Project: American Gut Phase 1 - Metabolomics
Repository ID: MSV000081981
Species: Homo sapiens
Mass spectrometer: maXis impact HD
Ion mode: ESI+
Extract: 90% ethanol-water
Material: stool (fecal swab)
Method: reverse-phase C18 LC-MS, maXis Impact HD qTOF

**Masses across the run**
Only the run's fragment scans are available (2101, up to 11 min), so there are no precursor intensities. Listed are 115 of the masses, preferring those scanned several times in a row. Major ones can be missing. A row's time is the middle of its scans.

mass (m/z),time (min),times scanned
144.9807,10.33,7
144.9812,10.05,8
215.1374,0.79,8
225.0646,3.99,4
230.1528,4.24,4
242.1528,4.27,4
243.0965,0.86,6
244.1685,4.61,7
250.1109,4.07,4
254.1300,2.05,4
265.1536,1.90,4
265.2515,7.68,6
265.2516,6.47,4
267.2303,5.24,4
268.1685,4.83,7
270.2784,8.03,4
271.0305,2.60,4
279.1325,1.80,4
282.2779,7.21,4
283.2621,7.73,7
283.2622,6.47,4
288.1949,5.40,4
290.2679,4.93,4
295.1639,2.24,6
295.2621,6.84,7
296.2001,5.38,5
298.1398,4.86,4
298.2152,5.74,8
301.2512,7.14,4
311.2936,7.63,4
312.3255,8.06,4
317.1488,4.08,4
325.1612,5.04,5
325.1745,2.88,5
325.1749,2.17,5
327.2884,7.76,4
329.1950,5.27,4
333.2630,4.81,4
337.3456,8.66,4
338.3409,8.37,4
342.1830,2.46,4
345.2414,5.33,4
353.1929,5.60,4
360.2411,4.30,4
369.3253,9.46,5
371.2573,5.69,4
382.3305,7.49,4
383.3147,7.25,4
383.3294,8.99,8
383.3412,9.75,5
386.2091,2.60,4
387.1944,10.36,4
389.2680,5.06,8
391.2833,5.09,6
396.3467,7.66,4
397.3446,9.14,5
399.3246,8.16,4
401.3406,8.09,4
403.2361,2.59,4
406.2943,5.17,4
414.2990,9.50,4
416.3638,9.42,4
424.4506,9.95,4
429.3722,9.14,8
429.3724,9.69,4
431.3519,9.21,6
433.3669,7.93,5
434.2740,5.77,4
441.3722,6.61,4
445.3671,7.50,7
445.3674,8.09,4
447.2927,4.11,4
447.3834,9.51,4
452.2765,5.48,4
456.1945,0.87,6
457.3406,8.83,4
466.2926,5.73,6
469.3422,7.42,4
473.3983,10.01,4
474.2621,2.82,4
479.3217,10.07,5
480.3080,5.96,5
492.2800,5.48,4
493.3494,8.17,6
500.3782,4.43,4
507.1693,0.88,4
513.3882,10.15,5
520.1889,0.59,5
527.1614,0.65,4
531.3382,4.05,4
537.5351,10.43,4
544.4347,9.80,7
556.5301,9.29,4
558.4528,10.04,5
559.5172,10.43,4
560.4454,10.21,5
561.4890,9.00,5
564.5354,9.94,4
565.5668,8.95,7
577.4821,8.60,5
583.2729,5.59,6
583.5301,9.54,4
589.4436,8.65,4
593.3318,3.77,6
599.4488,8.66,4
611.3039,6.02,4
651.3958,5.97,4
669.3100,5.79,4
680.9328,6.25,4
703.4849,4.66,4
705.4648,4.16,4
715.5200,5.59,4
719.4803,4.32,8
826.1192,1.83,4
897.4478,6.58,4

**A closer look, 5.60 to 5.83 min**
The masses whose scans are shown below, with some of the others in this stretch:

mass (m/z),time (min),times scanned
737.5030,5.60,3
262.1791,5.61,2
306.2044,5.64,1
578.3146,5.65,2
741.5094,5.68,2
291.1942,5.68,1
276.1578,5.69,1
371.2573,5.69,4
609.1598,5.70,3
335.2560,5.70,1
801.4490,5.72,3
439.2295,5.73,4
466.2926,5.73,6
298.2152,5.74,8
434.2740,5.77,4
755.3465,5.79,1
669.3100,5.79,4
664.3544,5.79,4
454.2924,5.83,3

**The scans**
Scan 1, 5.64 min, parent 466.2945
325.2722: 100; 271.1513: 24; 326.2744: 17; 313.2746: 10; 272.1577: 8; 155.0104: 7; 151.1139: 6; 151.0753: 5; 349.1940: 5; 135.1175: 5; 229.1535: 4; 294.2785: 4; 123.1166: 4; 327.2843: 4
Tentative composition C29H40NO4+. A better scan would help confirm this.

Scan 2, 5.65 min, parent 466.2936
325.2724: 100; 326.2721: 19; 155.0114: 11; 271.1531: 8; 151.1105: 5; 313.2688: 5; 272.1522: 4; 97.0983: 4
Tentative composition C29H40NO4+.

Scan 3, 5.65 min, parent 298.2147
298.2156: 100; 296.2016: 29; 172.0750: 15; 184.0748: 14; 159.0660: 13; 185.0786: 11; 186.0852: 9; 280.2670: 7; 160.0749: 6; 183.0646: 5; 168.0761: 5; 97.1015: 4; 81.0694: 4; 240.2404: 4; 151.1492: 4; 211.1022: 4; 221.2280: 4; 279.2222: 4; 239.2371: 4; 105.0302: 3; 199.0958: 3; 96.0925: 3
Small ions: 81.0694 C6H9+.

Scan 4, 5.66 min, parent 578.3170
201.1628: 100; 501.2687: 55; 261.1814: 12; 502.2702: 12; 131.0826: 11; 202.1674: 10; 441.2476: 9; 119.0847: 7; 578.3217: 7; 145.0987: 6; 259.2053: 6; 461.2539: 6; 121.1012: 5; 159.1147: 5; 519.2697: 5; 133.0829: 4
Tentative composition C27H48NO12+. A better scan would help confirm this.
Annotated peaks: 461.2539 C19H41O12+; 201.1628 C15H21+; 159.1147 C12H15+; 119.0847 C9H11+

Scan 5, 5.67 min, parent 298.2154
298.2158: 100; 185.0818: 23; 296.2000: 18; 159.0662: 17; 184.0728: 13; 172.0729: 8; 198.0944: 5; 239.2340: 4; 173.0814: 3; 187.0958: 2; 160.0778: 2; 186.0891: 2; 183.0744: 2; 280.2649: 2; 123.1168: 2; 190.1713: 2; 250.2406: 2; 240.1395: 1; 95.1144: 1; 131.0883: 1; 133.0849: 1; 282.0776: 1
Unknown.

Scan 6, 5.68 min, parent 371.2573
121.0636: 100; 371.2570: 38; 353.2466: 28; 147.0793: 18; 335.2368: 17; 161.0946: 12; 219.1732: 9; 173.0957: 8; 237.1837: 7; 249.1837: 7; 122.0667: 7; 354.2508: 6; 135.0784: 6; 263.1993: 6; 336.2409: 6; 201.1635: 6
Tentatively 3-Oxochola-1,4-dien-24-oic Acid, CC(CCC(=O)O)C1CCC2C3CCC4=CC(=O)C=CC4(C)C3CCC12C (C24H34O3, [M+H]+).
Structure candidates for C24H34O3 [M+H]+, most likely first: 3-Oxochola-1,4-dien-24-oic Acid, CC(CCC(=O)O)C1CCC2C3CCC4=CC(=O)C=CC4(C)C3CCC12C: 0.63; none of these: 0.37
Annotated peaks: 371.2570 C24H35O3+ precursor; 263.1993 C17H27O2+; 249.1837 C16H25O2+; 237.1837 C15H25O2+; 219.1732 C15H23O+; 161.0946 C11H13O+; 147.0793 C10H11O+; 135.0784 C9H11O+; 121.0636 C8H9O+

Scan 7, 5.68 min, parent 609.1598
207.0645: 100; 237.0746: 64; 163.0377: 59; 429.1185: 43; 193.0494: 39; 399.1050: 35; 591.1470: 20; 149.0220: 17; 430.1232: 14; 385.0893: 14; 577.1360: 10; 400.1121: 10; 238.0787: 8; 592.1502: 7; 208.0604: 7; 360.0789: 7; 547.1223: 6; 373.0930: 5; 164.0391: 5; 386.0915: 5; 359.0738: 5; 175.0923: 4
Likely formula C31H28O13 ([M+H]+, ion C31H29O13+).
Annotated peaks: 591.1470 C31H27O12+; 399.1050 C21H19O8+; 385.0893 C20H17O8+; 359.0738 C18H15O8+; 237.0746 C12H13O5+; 163.0377 C9H7O3+; 149.0220 C8H5O3+

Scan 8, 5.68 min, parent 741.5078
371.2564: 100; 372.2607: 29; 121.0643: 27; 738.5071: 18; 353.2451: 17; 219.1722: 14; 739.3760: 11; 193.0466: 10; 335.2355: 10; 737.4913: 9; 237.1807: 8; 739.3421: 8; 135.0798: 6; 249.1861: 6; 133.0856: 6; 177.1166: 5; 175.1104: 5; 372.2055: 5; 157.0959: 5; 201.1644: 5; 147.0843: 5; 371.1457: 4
Elutes with scan 6, and together they fit one molecule, C24H34O3, as [M+H]+ there and [2M+H]+ here. So this ion is probably C48H69O6+.
Annotated peaks: 371.2564 C24H35O3+; 371.1457 C21H23O6+; 353.2451 C24H33O2+; 335.2355 C24H31O+; 219.1722 C15H23O+; 175.1104 C12H15O+; 135.0798 C9H11O+; 121.0643 C8H9O+

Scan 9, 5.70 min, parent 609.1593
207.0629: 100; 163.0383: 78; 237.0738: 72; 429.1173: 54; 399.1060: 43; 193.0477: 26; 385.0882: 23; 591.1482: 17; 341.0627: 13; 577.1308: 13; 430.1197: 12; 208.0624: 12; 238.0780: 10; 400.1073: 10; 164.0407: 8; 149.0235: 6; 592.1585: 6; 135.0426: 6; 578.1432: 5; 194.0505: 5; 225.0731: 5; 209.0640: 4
Likely formula C31H28O13 ([M+H]+, ion C31H29O13+).
Annotated peaks: 577.1308 C30H25O12+; 385.0882 C20H17O8+; 341.0627 C18H13O7+; 237.0738 C12H13O5+; 225.0731 C11H13O5+; 207.0629 C11H11O4+; 193.0477 C10H9O4+; 163.0383 C9H7O3+; 135.0426 C8H7O2+

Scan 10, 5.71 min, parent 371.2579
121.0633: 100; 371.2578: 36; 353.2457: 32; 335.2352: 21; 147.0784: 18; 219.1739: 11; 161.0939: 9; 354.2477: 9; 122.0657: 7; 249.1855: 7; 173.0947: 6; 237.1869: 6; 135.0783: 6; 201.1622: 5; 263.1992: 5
Tentatively 3-Oxochola-1,4-dien-24-oic Acid, CC(CCC(=O)O)C1CCC2C3CCC4=CC(=O)C=CC4(C)C3CCC12C (C24H34O3, [M+H]+).
Structure candidates for C24H34O3 [M+H]+, most likely first: 3-Oxochola-1,4-dien-24-oic Acid, CC(CCC(=O)O)C1CCC2C3CCC4=CC(=O)C=CC4(C)C3CCC12C: 0.63; none of these: 0.37
Annotated peaks: 371.2578 C24H35O3+ precursor; 353.2457 C24H33O2+; 335.2352 C24H31O+; 263.1992 C17H27O2+; 201.1622 C15H21+; 173.0947 C12H13O+; 161.0939 C11H13O+; 147.0784 C10H11O+; 121.0633 C8H9O+

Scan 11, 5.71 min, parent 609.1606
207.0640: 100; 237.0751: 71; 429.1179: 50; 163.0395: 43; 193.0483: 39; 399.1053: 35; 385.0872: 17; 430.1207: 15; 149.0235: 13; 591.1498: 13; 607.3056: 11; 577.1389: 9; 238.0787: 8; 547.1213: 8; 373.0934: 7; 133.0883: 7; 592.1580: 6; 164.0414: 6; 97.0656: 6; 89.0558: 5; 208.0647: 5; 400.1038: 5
Tentative composition C31H29O13+. A better scan would help confirm this.

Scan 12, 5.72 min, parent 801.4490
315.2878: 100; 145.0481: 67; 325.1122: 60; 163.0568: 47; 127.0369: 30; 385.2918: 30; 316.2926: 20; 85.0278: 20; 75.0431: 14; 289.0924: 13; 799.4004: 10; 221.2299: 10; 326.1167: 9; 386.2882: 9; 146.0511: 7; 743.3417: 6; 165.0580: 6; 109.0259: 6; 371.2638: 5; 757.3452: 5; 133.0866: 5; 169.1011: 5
Small ions: 85.0278 C4H5O2+, 75.0431 C3H7O2+.

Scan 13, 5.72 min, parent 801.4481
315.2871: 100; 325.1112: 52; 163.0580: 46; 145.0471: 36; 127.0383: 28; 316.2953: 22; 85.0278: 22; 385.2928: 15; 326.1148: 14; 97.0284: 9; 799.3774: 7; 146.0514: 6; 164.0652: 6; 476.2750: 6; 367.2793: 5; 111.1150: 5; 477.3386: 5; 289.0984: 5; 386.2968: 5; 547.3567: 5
Small ions: 127.0383 C6H7O3+, 85.0278 C4H5O2+.

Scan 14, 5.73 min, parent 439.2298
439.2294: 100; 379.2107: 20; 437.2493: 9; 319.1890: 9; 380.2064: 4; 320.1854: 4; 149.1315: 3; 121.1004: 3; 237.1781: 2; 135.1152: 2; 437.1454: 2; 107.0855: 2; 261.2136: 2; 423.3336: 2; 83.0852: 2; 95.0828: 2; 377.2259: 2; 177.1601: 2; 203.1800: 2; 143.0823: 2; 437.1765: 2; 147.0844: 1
Small ions: 149.1315 C11H17+, 135.1152 C10H15+, 121.1004 C9H13+, 83.0852 C6H11+.

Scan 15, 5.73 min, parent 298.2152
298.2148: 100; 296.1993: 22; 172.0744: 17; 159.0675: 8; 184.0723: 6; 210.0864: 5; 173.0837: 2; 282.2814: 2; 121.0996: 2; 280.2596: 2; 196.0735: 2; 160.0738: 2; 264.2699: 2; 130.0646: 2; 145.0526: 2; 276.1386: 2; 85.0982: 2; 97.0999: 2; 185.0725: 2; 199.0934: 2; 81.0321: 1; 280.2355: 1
Likely formula C20H27NO ([M+H]+, ion C20H28NO+).

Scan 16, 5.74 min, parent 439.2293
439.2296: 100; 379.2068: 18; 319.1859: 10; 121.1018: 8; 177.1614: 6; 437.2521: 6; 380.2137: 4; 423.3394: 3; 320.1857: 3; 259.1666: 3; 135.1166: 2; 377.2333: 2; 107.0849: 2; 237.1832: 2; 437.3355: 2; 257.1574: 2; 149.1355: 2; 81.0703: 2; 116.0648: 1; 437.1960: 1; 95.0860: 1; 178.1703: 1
Losses from the precursor: C2H4O2 to 379.2068, C6H12O6 to 259.1666. Small ions: 107.0849 C8H11+.

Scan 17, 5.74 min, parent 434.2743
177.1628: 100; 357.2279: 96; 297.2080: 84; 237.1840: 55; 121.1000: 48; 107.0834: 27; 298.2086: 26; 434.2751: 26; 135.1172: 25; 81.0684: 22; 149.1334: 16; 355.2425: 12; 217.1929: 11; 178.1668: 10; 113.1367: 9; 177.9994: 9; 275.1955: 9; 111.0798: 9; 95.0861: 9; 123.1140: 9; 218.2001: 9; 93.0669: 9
Ion formula C21H40NO8+; adduct and structure open. A better scan would help confirm this.

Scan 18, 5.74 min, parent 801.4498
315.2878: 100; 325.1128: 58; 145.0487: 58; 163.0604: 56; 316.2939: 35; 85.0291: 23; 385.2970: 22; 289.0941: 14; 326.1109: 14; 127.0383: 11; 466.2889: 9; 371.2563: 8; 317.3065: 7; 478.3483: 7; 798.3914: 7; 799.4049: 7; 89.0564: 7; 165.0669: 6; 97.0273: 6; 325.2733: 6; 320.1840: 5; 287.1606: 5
Small ions: 127.0383 C6H7O3+, 97.0273 C5H5O2+.

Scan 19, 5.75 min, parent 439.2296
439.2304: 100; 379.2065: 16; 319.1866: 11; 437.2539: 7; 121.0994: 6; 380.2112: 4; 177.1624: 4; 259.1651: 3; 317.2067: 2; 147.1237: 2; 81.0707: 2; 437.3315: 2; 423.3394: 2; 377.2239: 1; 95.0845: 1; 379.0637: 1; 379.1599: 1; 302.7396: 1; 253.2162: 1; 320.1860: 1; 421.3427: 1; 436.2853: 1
Losses from the precursor: C2H4O2 to 379.2065, C6H12O6 to 259.1651. Small ions: 95.0845 C7H11+.

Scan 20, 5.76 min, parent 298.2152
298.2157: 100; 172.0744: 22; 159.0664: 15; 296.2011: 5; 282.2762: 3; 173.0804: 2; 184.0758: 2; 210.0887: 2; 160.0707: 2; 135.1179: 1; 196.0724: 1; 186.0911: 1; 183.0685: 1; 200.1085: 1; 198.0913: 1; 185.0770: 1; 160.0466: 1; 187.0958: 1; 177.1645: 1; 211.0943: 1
Likely formula C20H27NO ([M+H]+, ion C20H28NO+). A better scan would help confirm this.
Structure candidates for C20H27NO [M+H]+, most likely first: 2-undec-3-enyl-1H-quinolin-4-one, CCCCCCCC=CCCc1cc(=O)c2ccccc2[nH]1: 0.13; 2-[(Z)-undec-4-enyl]-1H-quinolin-4-one, CCCCCCC=CCCCc1cc(=O)c2ccccc2[nH]1: 0.05; none of these: 0.82
Annotated peaks: 298.2157 C20H28NO+ precursor; 172.0744 C11H10NO+; 159.0664 C10H9NO+•

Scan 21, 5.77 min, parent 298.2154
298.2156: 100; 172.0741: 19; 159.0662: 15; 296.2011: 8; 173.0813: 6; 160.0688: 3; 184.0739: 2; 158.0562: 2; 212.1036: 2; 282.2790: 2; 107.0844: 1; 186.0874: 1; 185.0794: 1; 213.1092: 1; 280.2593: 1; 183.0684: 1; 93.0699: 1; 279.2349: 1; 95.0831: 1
Likely formula C20H27NO ([M+H]+, ion C20H28NO+). A better scan would help confirm this.
Structure candidates for C20H27NO [M+H]+, most likely first: 2-undec-3-enyl-1H-quinolin-4-one, CCCCCCCC=CCCc1cc(=O)c2ccccc2[nH]1: 0.13; 2-[(Z)-undec-4-enyl]-1H-quinolin-4-one, CCCCCCC=CCCCc1cc(=O)c2ccccc2[nH]1: 0.05; none of these: 0.82
Annotated peaks: 298.2156 C20H28NO+ precursor; 173.0813 C11H11NO+•; 172.0741 C11H10NO+; 159.0662 C10H9NO+•; 107.0844 C8H11+; 93.0699 C7H9+

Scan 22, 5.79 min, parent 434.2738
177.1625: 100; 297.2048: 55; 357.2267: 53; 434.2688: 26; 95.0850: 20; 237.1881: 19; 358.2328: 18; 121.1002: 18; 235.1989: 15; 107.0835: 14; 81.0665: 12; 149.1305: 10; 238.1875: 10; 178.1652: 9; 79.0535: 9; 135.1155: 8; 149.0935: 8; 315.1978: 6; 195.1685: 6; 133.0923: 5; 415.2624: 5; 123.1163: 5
Ion formula C21H40NO8+; adduct and structure open. A better scan would help confirm this.
Annotated peaks: 434.2688 C21H40NO8+ precursor; 297.2048 C17H29O4+; 177.1625 C13H21+; 149.1305 C11H17+; 135.1155 C10H15+; 123.1163 C9H15+; 121.1002 C9H13+; 95.0850 C7H11+; 79.0535 C6H7+

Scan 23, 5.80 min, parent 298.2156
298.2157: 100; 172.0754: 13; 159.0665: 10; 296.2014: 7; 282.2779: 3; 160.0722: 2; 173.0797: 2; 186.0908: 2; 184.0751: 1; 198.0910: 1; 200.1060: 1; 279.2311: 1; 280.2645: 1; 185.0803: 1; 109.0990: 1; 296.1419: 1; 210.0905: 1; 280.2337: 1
Ion formula C20H28NO+; adduct and structure open. A better scan would help confirm this.

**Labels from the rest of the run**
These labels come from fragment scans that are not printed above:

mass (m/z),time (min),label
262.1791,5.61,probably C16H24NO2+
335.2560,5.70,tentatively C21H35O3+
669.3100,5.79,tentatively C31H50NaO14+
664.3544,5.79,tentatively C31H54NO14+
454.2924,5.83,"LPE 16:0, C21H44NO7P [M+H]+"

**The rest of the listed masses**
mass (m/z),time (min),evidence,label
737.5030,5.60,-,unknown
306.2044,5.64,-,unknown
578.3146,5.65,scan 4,tentatively C27H48NO12+
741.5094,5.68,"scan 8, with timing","probably [2M+H]+ of the molecule that gives 371.2573 (tentatively 3-Oxochola-1,4-dien-24-oic Acid)"
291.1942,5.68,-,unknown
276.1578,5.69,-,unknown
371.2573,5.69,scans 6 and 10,"tentatively 3-Oxochola-1,4-dien-24-oic Acid, C24H34O3 [M+H]+"
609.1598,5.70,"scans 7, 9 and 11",probably C31H28O13 [M+H]+
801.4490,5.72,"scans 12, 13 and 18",unknown
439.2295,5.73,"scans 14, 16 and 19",unknown
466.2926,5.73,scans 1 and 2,tentatively C29H40NO4+
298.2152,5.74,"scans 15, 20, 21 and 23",probably C20H27NO [M+H]+
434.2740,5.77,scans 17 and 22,probably C21H40NO8+
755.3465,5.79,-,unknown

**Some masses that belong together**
- At 5.69 min, 2 masses probably come from one molecule, tentatively 3-Oxochola-1,4-dien-24-oic Acid (C24H34O3): 371.2573 [M+H]+ and 741.5094 [2M+H]+.